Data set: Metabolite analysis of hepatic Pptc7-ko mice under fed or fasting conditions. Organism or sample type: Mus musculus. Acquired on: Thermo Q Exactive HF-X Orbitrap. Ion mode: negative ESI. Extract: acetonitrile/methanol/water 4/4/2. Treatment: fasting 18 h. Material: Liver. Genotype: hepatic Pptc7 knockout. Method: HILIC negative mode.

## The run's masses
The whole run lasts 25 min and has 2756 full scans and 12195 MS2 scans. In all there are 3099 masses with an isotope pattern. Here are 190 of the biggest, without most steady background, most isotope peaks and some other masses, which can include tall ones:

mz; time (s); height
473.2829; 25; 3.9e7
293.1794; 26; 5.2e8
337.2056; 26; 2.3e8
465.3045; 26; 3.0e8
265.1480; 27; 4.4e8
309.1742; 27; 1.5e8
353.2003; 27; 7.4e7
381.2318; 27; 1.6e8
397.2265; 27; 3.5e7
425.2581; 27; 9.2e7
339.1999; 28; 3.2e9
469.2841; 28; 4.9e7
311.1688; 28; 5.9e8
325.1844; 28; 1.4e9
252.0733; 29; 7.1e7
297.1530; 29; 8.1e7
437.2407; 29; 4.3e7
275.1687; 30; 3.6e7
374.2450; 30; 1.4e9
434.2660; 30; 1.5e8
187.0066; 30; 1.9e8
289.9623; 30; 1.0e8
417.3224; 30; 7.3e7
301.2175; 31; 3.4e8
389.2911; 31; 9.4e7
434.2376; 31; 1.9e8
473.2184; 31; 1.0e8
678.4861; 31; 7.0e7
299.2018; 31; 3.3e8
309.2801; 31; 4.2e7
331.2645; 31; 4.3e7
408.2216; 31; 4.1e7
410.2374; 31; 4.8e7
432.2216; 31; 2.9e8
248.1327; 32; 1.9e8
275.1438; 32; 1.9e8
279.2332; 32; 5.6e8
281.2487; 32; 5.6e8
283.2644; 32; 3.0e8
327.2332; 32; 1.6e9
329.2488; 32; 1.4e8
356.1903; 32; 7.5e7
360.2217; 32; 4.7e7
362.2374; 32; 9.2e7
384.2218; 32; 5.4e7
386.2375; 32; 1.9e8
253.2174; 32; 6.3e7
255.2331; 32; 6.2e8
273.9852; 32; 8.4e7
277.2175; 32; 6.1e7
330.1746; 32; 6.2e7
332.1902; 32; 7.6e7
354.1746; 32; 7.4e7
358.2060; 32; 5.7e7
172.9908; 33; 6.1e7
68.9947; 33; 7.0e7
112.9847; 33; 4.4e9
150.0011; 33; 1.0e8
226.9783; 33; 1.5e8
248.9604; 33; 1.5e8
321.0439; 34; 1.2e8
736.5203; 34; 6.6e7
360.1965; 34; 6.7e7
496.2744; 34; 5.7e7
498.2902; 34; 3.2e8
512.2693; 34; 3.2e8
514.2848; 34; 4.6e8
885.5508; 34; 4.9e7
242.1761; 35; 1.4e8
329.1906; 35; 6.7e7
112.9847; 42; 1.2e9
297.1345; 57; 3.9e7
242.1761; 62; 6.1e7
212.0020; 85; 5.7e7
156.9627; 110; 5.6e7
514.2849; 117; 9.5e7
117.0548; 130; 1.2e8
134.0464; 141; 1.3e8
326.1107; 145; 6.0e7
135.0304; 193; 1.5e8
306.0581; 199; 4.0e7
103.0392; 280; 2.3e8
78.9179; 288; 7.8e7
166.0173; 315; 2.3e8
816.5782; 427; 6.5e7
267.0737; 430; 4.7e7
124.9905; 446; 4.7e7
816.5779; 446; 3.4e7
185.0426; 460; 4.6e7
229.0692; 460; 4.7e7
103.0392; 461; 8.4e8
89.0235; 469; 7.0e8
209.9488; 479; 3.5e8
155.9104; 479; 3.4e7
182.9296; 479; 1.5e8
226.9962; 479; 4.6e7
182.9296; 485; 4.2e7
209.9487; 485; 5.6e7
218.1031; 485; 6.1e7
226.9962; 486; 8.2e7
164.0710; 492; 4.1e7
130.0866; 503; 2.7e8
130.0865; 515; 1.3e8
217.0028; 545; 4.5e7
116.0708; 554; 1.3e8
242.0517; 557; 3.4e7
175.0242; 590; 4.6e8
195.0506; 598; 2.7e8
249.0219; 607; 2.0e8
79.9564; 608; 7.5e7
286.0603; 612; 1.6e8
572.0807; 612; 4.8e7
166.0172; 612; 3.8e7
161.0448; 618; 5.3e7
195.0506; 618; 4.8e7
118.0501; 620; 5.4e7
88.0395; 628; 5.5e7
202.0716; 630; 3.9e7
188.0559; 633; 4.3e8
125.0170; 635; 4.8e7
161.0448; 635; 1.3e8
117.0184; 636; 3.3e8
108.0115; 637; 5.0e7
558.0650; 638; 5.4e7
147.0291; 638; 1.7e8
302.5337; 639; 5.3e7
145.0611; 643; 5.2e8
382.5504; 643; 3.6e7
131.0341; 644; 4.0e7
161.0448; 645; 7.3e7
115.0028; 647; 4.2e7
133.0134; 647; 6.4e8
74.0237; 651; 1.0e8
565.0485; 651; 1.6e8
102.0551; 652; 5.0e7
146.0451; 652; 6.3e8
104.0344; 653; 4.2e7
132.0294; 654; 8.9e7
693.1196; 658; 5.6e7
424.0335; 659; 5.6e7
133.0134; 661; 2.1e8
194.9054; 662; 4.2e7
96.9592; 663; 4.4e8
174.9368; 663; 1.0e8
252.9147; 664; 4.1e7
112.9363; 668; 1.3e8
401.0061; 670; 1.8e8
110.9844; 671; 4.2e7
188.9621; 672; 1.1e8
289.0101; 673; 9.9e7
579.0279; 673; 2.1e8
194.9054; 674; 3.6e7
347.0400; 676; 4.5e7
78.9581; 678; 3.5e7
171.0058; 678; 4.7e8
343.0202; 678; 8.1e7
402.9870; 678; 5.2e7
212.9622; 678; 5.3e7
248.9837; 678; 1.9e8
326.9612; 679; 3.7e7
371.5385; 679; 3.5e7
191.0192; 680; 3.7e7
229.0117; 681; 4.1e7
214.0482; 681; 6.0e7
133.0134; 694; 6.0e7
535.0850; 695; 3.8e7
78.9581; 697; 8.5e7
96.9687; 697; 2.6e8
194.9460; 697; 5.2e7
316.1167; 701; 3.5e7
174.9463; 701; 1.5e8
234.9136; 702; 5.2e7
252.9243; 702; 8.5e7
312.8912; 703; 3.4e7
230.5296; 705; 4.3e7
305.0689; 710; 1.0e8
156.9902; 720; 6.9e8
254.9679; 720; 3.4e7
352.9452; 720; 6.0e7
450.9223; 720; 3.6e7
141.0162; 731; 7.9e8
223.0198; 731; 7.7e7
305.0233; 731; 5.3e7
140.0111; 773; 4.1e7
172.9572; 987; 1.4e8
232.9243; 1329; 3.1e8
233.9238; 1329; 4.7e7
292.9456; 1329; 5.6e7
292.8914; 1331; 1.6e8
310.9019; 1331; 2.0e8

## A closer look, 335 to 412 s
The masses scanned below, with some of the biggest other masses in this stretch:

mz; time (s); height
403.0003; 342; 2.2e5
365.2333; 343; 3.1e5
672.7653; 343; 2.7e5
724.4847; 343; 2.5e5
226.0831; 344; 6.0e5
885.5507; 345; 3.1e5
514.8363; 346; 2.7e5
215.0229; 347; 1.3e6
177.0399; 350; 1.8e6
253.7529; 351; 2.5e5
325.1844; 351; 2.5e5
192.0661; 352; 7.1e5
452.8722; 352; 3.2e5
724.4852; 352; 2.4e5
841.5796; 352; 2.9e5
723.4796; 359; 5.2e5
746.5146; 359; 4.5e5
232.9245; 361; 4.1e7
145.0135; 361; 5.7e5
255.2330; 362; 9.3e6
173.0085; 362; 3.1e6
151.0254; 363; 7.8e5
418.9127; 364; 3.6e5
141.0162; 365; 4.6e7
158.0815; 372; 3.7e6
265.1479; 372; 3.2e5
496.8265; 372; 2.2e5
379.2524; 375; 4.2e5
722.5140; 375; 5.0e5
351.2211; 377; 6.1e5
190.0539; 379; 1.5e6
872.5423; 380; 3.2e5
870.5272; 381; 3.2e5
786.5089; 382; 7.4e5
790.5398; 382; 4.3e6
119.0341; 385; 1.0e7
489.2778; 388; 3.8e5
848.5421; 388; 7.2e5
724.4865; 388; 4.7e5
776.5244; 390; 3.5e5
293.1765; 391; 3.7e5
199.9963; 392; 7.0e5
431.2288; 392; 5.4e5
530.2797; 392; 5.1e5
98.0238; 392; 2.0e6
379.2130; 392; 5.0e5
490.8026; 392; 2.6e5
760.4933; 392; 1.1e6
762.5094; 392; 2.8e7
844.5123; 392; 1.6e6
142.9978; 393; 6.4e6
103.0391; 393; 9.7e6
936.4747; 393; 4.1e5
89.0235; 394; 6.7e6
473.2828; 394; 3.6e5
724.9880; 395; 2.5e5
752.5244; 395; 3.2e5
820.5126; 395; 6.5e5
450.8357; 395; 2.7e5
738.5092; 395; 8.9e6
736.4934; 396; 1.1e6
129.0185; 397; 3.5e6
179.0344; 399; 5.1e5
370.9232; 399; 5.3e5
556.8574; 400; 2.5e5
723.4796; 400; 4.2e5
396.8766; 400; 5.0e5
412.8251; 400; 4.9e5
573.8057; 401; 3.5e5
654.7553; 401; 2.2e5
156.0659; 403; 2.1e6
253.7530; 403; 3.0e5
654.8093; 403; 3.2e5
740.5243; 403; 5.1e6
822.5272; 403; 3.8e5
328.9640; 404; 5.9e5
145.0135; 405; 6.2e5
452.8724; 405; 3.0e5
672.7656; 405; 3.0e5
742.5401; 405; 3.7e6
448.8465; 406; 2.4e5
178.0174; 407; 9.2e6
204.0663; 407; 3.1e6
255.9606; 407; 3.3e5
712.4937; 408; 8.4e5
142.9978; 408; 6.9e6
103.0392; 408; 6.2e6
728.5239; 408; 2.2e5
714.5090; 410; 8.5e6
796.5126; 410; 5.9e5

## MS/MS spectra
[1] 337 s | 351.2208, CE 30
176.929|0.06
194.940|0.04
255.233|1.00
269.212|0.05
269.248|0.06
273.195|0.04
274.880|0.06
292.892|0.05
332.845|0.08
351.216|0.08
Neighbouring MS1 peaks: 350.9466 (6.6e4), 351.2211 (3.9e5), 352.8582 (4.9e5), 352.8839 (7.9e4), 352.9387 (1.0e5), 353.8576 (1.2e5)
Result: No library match. Candidate ion formulas, none certain: C17H35O5S- 0.12.

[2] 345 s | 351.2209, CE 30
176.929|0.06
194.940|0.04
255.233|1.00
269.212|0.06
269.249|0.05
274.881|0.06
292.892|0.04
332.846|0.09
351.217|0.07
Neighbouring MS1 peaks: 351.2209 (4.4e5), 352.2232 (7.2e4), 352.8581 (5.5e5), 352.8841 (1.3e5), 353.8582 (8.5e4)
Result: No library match. Candidate ion formulas, none certain: C17H35O5S- 0.12.

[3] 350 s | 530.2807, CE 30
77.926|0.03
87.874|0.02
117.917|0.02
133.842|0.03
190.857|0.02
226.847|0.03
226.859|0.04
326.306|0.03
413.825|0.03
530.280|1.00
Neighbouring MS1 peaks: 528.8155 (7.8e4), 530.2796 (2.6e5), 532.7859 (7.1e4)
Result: Tentative composition C35H36N3O2-.

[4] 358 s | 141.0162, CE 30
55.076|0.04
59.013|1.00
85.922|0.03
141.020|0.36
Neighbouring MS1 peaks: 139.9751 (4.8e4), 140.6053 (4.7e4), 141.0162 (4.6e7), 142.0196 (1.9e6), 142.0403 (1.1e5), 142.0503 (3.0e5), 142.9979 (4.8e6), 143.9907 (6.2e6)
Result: Tentative composition C4H6NaO4-. This ion alone may not settle the call.
Peak formulas, by exact mass:
59.013: C2H3O2- (C2H3NaO2 lost)

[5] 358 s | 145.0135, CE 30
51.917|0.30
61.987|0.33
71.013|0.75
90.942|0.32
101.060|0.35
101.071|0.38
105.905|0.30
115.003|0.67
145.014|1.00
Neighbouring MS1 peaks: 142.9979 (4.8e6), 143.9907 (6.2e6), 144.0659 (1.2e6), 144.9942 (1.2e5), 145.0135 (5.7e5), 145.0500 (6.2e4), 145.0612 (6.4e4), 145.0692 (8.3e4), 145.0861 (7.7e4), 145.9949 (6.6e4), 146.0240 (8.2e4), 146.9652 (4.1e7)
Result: Tentative composition C5H5O5-. A better scan would help confirm this.

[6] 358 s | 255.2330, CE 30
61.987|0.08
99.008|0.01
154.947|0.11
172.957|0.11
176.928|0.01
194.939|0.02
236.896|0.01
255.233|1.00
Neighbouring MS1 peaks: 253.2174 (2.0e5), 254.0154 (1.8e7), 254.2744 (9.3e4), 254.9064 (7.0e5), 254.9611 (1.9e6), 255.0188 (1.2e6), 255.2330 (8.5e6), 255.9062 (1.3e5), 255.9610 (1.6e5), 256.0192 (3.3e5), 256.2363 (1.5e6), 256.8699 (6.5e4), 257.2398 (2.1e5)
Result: Ion formula C16H31O2-; adduct and structure open. A better scan would help confirm this.

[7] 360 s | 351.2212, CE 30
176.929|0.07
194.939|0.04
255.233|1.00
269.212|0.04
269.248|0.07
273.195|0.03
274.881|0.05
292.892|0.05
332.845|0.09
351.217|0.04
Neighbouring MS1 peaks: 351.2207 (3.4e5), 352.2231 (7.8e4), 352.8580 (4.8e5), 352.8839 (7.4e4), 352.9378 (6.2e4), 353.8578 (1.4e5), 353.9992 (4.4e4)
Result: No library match. Candidate ion formulas, none certain: C17H35O5S- 0.20.

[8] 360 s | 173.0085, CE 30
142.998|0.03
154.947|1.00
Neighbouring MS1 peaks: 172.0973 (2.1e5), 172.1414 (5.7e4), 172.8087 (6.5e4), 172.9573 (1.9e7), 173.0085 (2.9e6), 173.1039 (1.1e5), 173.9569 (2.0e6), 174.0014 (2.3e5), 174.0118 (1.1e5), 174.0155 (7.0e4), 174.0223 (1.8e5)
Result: Tentative composition C6H5O6-. The call may need more than this one scan. Much of the strong signal is not assigned to this ion. The spectrum may be mixed.

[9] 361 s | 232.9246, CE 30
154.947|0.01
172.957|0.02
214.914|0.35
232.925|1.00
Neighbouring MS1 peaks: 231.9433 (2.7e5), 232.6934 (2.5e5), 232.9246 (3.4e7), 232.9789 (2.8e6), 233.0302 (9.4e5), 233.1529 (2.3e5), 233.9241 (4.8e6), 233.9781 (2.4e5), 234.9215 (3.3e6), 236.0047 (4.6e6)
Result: Reads as inorganic or metal-containing ion.

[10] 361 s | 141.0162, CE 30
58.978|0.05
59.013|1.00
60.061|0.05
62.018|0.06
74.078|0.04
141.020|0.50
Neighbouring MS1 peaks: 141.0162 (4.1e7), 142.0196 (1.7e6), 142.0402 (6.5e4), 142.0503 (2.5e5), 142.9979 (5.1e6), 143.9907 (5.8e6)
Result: Tentative composition C4H6NaO4-. This ion alone may not settle the call.
Peak formulas, by exact mass:
59.013: C2H3O2- (C2H3NaO2 lost)

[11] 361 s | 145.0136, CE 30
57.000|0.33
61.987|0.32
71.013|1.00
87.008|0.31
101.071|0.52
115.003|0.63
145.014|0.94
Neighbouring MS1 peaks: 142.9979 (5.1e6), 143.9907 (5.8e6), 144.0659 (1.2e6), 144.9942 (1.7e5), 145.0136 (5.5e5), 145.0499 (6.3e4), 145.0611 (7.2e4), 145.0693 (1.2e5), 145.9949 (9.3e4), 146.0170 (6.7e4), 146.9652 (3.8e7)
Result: Tentative composition C5H5O5-.
Peak formulas, by exact mass:
71.013: C3H3O2- (C2H2O3 lost)
87.008: C3H3O3- (C2H2O2 lost)
115.003: C4H3O4- (CH2O lost)
145.014: precursor

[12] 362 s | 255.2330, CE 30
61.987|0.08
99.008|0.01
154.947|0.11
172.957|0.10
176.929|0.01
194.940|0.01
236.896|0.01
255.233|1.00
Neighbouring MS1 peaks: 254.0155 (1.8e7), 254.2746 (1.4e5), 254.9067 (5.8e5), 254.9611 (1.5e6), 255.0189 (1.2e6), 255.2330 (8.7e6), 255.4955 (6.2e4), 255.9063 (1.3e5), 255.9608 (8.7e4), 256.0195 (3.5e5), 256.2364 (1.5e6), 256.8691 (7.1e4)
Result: Ion formula C16H31O2-; adduct and structure open. A better scan would help confirm this.

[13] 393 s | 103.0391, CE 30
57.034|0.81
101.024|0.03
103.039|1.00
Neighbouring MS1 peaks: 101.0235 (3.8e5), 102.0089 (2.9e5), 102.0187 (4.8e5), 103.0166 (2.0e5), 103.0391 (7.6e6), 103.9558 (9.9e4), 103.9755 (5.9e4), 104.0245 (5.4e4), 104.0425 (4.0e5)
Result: Ion formula C4H7O3-; adduct and structure open.
Peak formulas, by exact mass:
57.034: C3H5O- (CH2O2 lost)
103.039: precursor

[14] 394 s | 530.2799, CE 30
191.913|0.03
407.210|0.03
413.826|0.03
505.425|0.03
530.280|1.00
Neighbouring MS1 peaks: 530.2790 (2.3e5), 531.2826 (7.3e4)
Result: Tentative composition C35H36N3O2-.

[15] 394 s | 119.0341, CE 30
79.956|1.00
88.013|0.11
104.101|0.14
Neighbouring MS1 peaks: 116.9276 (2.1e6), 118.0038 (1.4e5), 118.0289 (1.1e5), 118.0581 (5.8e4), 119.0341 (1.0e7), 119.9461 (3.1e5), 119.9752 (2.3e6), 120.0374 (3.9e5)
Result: Tentative composition C4H7O4-. A better scan would help confirm this. Much of the strong signal is not assigned to this ion.

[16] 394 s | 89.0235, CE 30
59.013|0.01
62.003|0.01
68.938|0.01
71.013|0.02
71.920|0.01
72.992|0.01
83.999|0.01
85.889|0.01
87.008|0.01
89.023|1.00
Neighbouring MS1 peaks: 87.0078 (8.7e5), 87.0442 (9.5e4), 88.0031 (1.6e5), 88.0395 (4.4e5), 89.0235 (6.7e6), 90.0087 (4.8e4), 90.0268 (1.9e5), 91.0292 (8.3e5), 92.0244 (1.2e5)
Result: Ion C3H5O3-, likely [M-H]- of C3H6O3; structure open.

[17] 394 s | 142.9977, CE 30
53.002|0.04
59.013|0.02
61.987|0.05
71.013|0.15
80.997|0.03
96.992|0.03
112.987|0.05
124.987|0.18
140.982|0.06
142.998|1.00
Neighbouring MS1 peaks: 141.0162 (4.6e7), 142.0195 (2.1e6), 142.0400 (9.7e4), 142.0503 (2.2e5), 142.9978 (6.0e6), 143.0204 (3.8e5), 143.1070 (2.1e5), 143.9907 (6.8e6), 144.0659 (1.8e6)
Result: Ion formula C5H3O5-; adduct and structure open.
Peak formulas, by exact mass:
53.002: C3HO- (C2H2O4 lost)
59.013: C2H3O2- (C3O3 lost)
71.013: C3H3O2- (C2O3 lost)
80.997: C4HO2- (CH2O3 lost)
96.992: C4HO3- (CH2O2 lost)
112.987: C4HO4- (CH2O lost)
142.998: precursor

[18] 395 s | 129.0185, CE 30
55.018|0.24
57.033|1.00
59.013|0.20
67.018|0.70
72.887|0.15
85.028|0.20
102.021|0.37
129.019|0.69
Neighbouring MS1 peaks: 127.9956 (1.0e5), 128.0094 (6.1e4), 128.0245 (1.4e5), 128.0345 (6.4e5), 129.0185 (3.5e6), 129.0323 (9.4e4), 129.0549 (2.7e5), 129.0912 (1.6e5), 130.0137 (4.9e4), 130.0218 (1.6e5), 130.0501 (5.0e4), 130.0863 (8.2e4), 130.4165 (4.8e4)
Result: Ion formula C5H5O4-; adduct and structure open. Possibly formed in the source.
Peak formulas, by exact mass:
55.018: C3H3O- (C2H2O3 lost)
57.033: C3H5O- (C2O3 lost)
59.013: C2H3O2- (C3H2O2 lost)
67.018: C4H3O- (CH2O3 lost)
85.028: C4H5O2- (CO2 lost)
129.019: precursor

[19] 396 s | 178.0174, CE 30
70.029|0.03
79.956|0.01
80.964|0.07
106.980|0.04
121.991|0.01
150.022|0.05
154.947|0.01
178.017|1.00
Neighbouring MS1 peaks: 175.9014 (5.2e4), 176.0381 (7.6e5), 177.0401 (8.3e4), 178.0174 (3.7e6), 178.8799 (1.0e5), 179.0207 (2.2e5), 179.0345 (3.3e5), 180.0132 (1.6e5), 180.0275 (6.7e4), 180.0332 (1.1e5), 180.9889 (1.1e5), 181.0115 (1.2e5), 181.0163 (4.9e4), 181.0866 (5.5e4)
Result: Ion C5H8NO4S-, likely [M-H]- of C5H9NO4S; structure open.
Peak formulas, by exact mass:
70.029: C3H4NO-
80.964: HO3S- (C5H7NO lost)
106.980: C2H3O3S- (C3H5NO lost)
121.991: C2H4NO3S- (C3H4O lost)
150.022: C4H8NO3S- (CO lost)
178.017: precursor
Chance of each structure for C5H9NO4S [M-H]-:
O=CC=CNCCS(=O)(=O)O (in silico): 16%
2-(prop-2-enoylamino)ethanesulfonic acid, C=CC(=O)NCCS(=O)(=O)O: 6%
C=CN(C=O)CCS(=O)(=O)O (in silico): 4%
not listed: 74%

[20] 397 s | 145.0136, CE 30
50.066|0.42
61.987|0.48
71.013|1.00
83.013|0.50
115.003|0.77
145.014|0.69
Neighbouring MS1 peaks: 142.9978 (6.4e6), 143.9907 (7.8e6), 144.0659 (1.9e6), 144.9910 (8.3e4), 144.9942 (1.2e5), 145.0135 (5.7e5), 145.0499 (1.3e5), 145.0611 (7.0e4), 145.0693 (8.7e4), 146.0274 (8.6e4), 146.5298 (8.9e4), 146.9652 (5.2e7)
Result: Ion formula C5H5O5-; adduct and structure open.
Peak formulas, by exact mass:
71.013: C3H3O2- (C2H2O3 lost)
83.013: C4H3O2- (CH2O3 lost)
115.003: C4H3O4- (CH2O lost)
145.014: precursor

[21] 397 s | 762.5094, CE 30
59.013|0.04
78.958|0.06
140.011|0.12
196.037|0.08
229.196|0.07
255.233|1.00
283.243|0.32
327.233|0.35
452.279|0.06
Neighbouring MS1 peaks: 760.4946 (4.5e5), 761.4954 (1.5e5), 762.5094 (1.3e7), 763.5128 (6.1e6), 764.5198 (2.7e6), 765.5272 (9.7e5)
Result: PE 16:0_22:6, C43H74NO8P, [M-H]-; phosphatidylethanolamine by its class-specific fragments.
Peak formulas, by exact mass:
59.013: C2H3O2-
78.958: O3P-
140.011: C2H7NO4P-
196.037: C5H11NO5P-
229.196: C17H25-
255.233: C16H31O2-
283.243: C21H31-
327.233: C22H31O2-
452.279: C28H38NO4-

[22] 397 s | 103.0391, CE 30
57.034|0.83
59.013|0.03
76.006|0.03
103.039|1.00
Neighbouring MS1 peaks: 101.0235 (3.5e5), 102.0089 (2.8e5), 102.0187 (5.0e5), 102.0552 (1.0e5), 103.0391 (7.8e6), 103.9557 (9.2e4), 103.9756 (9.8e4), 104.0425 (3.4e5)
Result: Ion formula C4H7O3-; adduct and structure open.
Peak formulas, by exact mass:
57.034: C3H5O- (CH2O2 lost)
103.039: precursor

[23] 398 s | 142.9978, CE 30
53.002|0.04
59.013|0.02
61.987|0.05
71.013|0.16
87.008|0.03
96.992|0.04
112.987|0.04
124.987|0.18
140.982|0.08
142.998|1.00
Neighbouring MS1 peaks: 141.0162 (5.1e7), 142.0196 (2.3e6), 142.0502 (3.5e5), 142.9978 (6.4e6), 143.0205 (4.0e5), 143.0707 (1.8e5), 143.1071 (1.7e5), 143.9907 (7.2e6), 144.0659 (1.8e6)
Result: Ion formula C5H3O5-; adduct and structure open.
Peak formulas, by exact mass:
53.002: C3HO- (C2H2O4 lost)
59.013: C2H3O2- (C3O3 lost)
71.013: C3H3O2- (C2O3 lost)
87.008: C3H3O3- (C2O2 lost)
96.992: C4HO3- (CH2O2 lost)
112.987: C4HO4- (CH2O lost)
142.998: precursor

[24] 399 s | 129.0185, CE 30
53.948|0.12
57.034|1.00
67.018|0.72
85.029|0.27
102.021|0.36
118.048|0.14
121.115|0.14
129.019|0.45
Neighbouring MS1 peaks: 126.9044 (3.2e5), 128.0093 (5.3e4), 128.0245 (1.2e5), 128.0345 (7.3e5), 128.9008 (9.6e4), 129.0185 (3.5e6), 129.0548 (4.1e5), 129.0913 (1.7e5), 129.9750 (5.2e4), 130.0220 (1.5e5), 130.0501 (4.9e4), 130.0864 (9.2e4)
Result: Ion formula C5H5O4-; adduct and structure open. Possibly formed in the source.
Peak formulas, by exact mass:
57.034: C3H5O- (C2O3 lost)
67.018: C4H3O- (CH2O3 lost)
85.029: C4H5O2- (CO2 lost)
129.019: precursor

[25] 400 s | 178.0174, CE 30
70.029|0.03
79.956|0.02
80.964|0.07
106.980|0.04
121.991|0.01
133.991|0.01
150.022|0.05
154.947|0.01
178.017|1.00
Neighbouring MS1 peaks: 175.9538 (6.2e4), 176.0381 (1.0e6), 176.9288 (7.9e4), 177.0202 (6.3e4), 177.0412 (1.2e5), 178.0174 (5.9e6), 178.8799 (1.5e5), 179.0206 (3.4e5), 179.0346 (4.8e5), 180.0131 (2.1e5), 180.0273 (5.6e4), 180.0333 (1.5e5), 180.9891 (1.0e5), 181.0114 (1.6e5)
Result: Ion C5H8NO4S-, likely [M-H]- of C5H9NO4S; structure open.
Peak formulas, by exact mass:
70.029: C3H4NO-
80.964: HO3S- (C5H7NO lost)
106.980: C2H3O3S- (C3H5NO lost)
121.991: C2H4NO3S- (C3H4O lost)
133.991: C3H4NO3S- (C2H4O lost)
150.022: C4H8NO3S- (CO lost)
178.017: precursor
Chance of each structure for C5H9NO4S [M-H]-:
O=CC=CNCCS(=O)(=O)O (in silico): 16%
2-(prop-2-enoylamino)ethanesulfonic acid, C=CC(=O)NCCS(=O)(=O)O: 6%
C=CN(C=O)CCS(=O)(=O)O (in silico): 4%
not listed: 74%

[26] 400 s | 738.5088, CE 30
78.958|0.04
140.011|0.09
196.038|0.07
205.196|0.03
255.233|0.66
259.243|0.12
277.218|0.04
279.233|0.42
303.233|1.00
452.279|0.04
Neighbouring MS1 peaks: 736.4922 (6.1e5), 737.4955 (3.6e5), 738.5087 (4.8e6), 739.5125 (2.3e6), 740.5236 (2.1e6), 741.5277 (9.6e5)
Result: Level 3: PE 36:4 | C41H74NO8P | [M-H]-.
Peak formulas, by exact mass:
78.958: O3P-
140.011: C2H7NO4P-
255.233: C16H31O2-
259.243: C19H31-
279.233: C18H31O2-
303.233: C20H31O2-
452.279: C21H43NO7P-

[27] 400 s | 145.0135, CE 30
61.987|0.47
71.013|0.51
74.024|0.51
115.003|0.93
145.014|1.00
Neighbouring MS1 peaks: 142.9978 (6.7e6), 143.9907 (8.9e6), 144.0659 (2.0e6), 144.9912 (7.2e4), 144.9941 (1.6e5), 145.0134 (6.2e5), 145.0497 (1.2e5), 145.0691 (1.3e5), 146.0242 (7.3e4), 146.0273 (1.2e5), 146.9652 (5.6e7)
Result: Ion formula C5H5O5-; adduct and structure open.
Peak formulas, by exact mass:
71.013: C3H3O2- (C2H2O3 lost)
115.003: C4H3O4- (CH2O lost)
145.014: precursor

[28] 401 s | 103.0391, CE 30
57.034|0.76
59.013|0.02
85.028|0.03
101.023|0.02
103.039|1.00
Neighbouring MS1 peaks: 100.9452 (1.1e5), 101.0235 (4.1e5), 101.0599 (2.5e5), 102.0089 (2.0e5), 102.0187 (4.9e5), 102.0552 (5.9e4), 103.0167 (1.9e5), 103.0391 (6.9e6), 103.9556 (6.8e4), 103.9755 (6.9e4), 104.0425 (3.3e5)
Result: Ion formula C4H7O3-; adduct and structure open.
Peak formulas, by exact mass:
57.034: C3H5O- (CH2O2 lost)
103.039: precursor

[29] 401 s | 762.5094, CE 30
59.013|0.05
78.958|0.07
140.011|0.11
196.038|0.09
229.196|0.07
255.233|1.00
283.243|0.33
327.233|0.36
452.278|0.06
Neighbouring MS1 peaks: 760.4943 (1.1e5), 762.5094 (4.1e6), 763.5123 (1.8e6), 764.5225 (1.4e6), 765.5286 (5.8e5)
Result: The fragments point to phosphatidylethanolamine: PE 16:0_22:6, C43H74NO8P, [M-H]-.
Peak formulas, by exact mass:
59.013: C2H3O2-
78.958: O3P-
140.011: C2H7NO4P-
196.038: C5H11NO5P-
229.196: C17H25-
255.233: C16H31O2-
283.243: C21H31-
327.233: C22H31O2-

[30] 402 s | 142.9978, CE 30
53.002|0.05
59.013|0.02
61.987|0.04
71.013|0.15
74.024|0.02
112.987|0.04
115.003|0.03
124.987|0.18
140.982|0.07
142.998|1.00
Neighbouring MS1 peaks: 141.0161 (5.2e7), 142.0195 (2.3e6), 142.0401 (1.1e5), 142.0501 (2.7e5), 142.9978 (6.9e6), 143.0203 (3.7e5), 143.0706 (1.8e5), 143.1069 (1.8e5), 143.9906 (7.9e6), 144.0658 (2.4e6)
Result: Ion formula C5H3O5-; adduct and structure open.
Peak formulas, by exact mass:
53.002: C3HO- (C2H2O4 lost)
59.013: C2H3O2- (C3O3 lost)
71.013: C3H3O2- (C2O3 lost)
112.987: C4HO4- (CH2O lost)
115.003: C4H3O4- (CO lost)
142.998: precursor

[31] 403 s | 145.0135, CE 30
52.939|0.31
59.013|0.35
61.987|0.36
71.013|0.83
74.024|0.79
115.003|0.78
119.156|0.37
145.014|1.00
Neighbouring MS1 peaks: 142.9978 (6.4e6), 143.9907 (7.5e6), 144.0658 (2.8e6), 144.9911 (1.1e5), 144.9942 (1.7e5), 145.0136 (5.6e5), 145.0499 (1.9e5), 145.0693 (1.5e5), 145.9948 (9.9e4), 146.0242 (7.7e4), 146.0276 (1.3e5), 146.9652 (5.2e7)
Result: Ion formula C5H5O5-; adduct and structure open.
Peak formulas, by exact mass:
59.013: C2H3O2- (C3H2O3 lost)
71.013: C3H3O2- (C2H2O3 lost)
115.003: C4H3O4- (CH2O lost)
145.014: precursor

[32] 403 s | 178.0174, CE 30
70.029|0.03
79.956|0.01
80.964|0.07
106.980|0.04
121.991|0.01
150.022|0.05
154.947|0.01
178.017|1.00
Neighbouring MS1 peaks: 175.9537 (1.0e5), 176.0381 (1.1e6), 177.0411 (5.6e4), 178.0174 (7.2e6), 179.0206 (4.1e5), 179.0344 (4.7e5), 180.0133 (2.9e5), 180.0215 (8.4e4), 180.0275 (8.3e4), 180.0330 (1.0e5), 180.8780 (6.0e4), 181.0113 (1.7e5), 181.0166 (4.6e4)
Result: Ion C5H8NO4S-, likely [M-H]- of C5H9NO4S; structure open. Likely class: Organic sulfonic acids and derivatives.
Peak formulas, by exact mass:
70.029: C3H4NO-
80.964: HO3S- (C5H7NO lost)
106.980: C2H3O3S- (C3H5NO lost)
121.991: C2H4NO3S- (C3H4O lost)
150.022: C4H8NO3S- (CO lost)
178.017: precursor
Chance of each structure for C5H9NO4S [M-H]-:
O=CC=CNCCS(=O)(=O)O (in silico): 16%
2-(prop-2-enoylamino)ethanesulfonic acid, C=CC(=O)NCCS(=O)(=O)O: 6%
C=CN(C=O)CCS(=O)(=O)O (in silico): 4%
not listed: 74%

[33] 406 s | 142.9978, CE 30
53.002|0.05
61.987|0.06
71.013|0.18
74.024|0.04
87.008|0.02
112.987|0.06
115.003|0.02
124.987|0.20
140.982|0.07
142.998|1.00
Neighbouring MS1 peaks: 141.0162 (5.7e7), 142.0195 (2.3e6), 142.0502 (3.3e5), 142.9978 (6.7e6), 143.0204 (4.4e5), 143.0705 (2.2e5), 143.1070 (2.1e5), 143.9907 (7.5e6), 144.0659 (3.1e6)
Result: Ion formula C5H3O5-; adduct and structure open.
Peak formulas, by exact mass:
53.002: C3HO- (C2H2O4 lost)
71.013: C3H3O2- (C2O3 lost)
87.008: C3H3O3- (C2O2 lost)
112.987: C4HO4- (CH2O lost)
115.003: C4H3O4- (CO lost)
142.998: precursor

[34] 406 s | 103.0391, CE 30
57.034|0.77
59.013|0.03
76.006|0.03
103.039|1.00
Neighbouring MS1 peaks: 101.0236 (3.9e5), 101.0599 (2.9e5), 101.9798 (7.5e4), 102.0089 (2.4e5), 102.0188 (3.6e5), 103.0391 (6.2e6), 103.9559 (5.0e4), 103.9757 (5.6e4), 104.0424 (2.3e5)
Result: Ion formula C4H7O3-; adduct and structure open.
Peak formulas, by exact mass:
57.034: C3H5O- (CH2O2 lost)
103.039: precursor

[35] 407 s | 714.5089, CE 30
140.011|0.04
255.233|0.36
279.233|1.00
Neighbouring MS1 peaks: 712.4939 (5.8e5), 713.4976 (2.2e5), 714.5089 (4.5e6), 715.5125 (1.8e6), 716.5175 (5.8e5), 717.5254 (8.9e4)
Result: Fragments are those of a phosphatidylethanolamine. Mass fits PE 16:0_18:2, C39H74NO8P, as [M-H]-.
Peak formulas, by exact mass:
255.233: C16H31O2-
279.233: C18H31O2-

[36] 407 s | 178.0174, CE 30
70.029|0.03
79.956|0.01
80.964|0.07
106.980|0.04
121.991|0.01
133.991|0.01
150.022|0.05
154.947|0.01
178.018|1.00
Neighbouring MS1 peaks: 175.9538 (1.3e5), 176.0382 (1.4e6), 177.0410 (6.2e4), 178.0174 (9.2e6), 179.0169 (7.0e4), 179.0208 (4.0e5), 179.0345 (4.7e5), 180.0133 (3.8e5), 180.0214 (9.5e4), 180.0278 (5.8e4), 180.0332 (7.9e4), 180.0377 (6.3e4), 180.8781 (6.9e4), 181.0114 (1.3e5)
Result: Ion C5H8NO4S-, likely [M-H]- of C5H9NO4S; structure open. Likely class: Organic sulfonic acids and derivatives.
Peak formulas, by exact mass:
70.029: C3H4NO-
80.964: HO3S- (C5H7NO lost)
106.980: C2H3O3S- (C3H5NO lost)
121.991: C2H4NO3S- (C3H4O lost)
133.991: C3H4NO3S- (C2H4O lost)
150.022: C4H8NO3S- (CO lost)
178.018: precursor
Chance of each structure for C5H9NO4S [M-H]-:
O=CC=CNCCS(=O)(=O)O (in silico): 16%
2-(prop-2-enoylamino)ethanesulfonic acid, C=CC(=O)NCCS(=O)(=O)O: 6%
C=CN(C=O)CCS(=O)(=O)O (in silico): 4%
not listed: 74%

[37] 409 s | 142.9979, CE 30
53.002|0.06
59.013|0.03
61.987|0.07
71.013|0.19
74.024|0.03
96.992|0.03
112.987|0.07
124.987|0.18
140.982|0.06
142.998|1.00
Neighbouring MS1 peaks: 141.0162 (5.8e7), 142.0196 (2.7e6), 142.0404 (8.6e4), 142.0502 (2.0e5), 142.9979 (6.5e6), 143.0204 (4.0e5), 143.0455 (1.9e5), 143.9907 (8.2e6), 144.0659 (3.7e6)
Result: Ion formula C5H3O5-; adduct and structure open.
Peak formulas, by exact mass:
53.002: C3HO- (C2H2O4 lost)
59.013: C2H3O2- (C3O3 lost)
71.013: C3H3O2- (C2O3 lost)
96.992: C4HO3- (CH2O2 lost)
112.987: C4HO4- (CH2O lost)
142.998: precursor

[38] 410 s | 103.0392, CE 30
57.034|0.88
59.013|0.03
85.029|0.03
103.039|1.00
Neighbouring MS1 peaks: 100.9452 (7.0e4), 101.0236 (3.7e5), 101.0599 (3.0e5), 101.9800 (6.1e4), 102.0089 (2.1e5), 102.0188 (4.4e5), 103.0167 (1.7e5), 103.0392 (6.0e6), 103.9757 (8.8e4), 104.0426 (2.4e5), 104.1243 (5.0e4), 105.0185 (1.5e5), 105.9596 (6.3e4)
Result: Ion formula C4H7O3-; adduct and structure open.
Peak formulas, by exact mass:
57.034: C3H5O- (CH2O2 lost)
103.039: precursor

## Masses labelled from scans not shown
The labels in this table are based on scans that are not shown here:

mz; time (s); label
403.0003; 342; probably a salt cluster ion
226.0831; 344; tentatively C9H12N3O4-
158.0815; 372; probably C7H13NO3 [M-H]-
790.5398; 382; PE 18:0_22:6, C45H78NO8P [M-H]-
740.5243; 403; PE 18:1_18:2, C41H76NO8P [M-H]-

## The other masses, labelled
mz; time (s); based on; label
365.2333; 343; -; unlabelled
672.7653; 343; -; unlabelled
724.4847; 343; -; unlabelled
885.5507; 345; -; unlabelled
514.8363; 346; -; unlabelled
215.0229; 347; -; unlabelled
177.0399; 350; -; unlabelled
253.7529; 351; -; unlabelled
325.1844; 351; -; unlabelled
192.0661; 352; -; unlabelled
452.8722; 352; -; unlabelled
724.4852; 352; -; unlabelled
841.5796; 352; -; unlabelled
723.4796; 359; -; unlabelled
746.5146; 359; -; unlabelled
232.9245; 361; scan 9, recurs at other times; probably an inorganic or metal-containing ion (perhaps background, or a peak's tail)
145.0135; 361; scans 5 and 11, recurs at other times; tentatively C5H5O5- (perhaps background, or a peak's tail)
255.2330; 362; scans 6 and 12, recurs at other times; probably C16H31O2- (perhaps background, or a peak's tail)
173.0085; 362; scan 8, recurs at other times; tentatively C6H5O6- (the spectrum may be mixed) (perhaps background, or a peak's tail)
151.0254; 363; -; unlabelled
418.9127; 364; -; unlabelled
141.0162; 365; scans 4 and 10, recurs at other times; tentatively C4H6NaO4- (perhaps background, or a peak's tail)
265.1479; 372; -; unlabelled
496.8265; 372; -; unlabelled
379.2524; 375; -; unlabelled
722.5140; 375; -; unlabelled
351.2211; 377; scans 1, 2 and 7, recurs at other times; unlabelled (perhaps background, or a peak's tail)
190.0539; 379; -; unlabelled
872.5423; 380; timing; probably [M-H+CH3COONa]- of the molecule that gives 790.5398 (PE 18:0_22:6)
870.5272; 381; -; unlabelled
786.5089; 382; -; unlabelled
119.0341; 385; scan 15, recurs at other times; tentatively C4H7O4- (the spectrum may be mixed) (perhaps background, or a peak's tail)
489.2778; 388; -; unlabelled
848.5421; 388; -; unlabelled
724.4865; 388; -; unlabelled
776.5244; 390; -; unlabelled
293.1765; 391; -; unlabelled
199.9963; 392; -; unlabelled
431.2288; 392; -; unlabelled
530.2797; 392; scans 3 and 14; tentatively C35H36N3O2-
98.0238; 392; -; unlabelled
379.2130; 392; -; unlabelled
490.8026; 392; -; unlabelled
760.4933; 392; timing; probably [M+Na-2H]- of the molecule that gives 738.5092 (PE 36:4)
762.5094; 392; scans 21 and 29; PE 16:0_22:6, C43H74NO8P [M-H]-
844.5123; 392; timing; probably [M-H+CH3COONa]- of the molecule that gives 762.5094 (PE 16:0_22:6)
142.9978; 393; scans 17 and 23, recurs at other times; C5H3O5- (perhaps background, or a peak's tail)
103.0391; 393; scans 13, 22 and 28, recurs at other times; C4H7O3- (perhaps background, or a peak's tail)
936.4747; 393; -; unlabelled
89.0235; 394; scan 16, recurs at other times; probably C3H6O3 [M-H]- (perhaps background, or a peak's tail)
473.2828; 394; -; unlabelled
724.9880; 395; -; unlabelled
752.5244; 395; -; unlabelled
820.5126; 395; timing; probably [M-H+CH3COONa]- of the molecule that gives 738.5092 (PE 36:4)
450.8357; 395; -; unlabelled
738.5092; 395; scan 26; PE 36:4, C41H74NO8P [M-H]-
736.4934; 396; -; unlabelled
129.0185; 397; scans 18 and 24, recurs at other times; C5H5O4- (perhaps background, or a peak's tail)
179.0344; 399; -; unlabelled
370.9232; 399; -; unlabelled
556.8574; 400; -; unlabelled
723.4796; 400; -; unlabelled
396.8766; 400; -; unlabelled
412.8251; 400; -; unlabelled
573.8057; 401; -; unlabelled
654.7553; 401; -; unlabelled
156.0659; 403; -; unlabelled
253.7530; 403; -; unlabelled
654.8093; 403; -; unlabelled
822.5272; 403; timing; probably [M-H+CH3COONa]- of the molecule that gives 740.5243 (PE 18:1_18:2)
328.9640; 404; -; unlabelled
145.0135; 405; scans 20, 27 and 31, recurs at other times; C5H5O5- (perhaps background, or a peak's tail)
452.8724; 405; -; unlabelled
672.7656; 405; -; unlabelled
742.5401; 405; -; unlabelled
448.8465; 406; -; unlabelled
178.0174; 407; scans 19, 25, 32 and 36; probably C5H9NO4S [M-H]-
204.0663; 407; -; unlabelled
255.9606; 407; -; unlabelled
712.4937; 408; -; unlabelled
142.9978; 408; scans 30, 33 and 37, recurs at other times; C5H3O5- (perhaps background, or a peak's tail)
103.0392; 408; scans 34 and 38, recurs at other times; C4H7O3- (perhaps background, or a peak's tail)
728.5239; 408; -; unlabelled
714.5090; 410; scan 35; PE 16:0_18:2, C39H74NO8P [M-H]-
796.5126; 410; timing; probably [M-H+CH3COONa]- of the molecule that gives 714.5090 (PE 16:0_18:2)

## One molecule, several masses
- At 382 s, 2 masses probably come from one molecule, PE 18:0_22:6 (C45H78NO8P): 790.5398 [M-H]- and 872.5423 [M-H+CH3COONa]-.
- At 392 s, 2 masses probably come from one molecule, PE 16:0_22:6 (C43H74NO8P): 762.5094 [M-H]- and 844.5123 [M-H+CH3COONa]-.
- At 395 s, 3 masses probably come from one molecule, PE 36:4 (C41H74NO8P): 738.5092 [M-H]-, 760.4933 [M+Na-2H]- and 820.5126 [M-H+CH3COONa]-.
- At 403 s, 2 masses probably come from one molecule, PE 18:1_18:2 (C41H76NO8P): 740.5243 [M-H]- and 822.5272 [M-H+CH3COONa]-.
- At 410 s, 2 masses probably come from one molecule, PE 16:0_18:2 (C39H74NO8P): 714.5090 [M-H]- and 796.5126 [M-H+CH3COONa]-.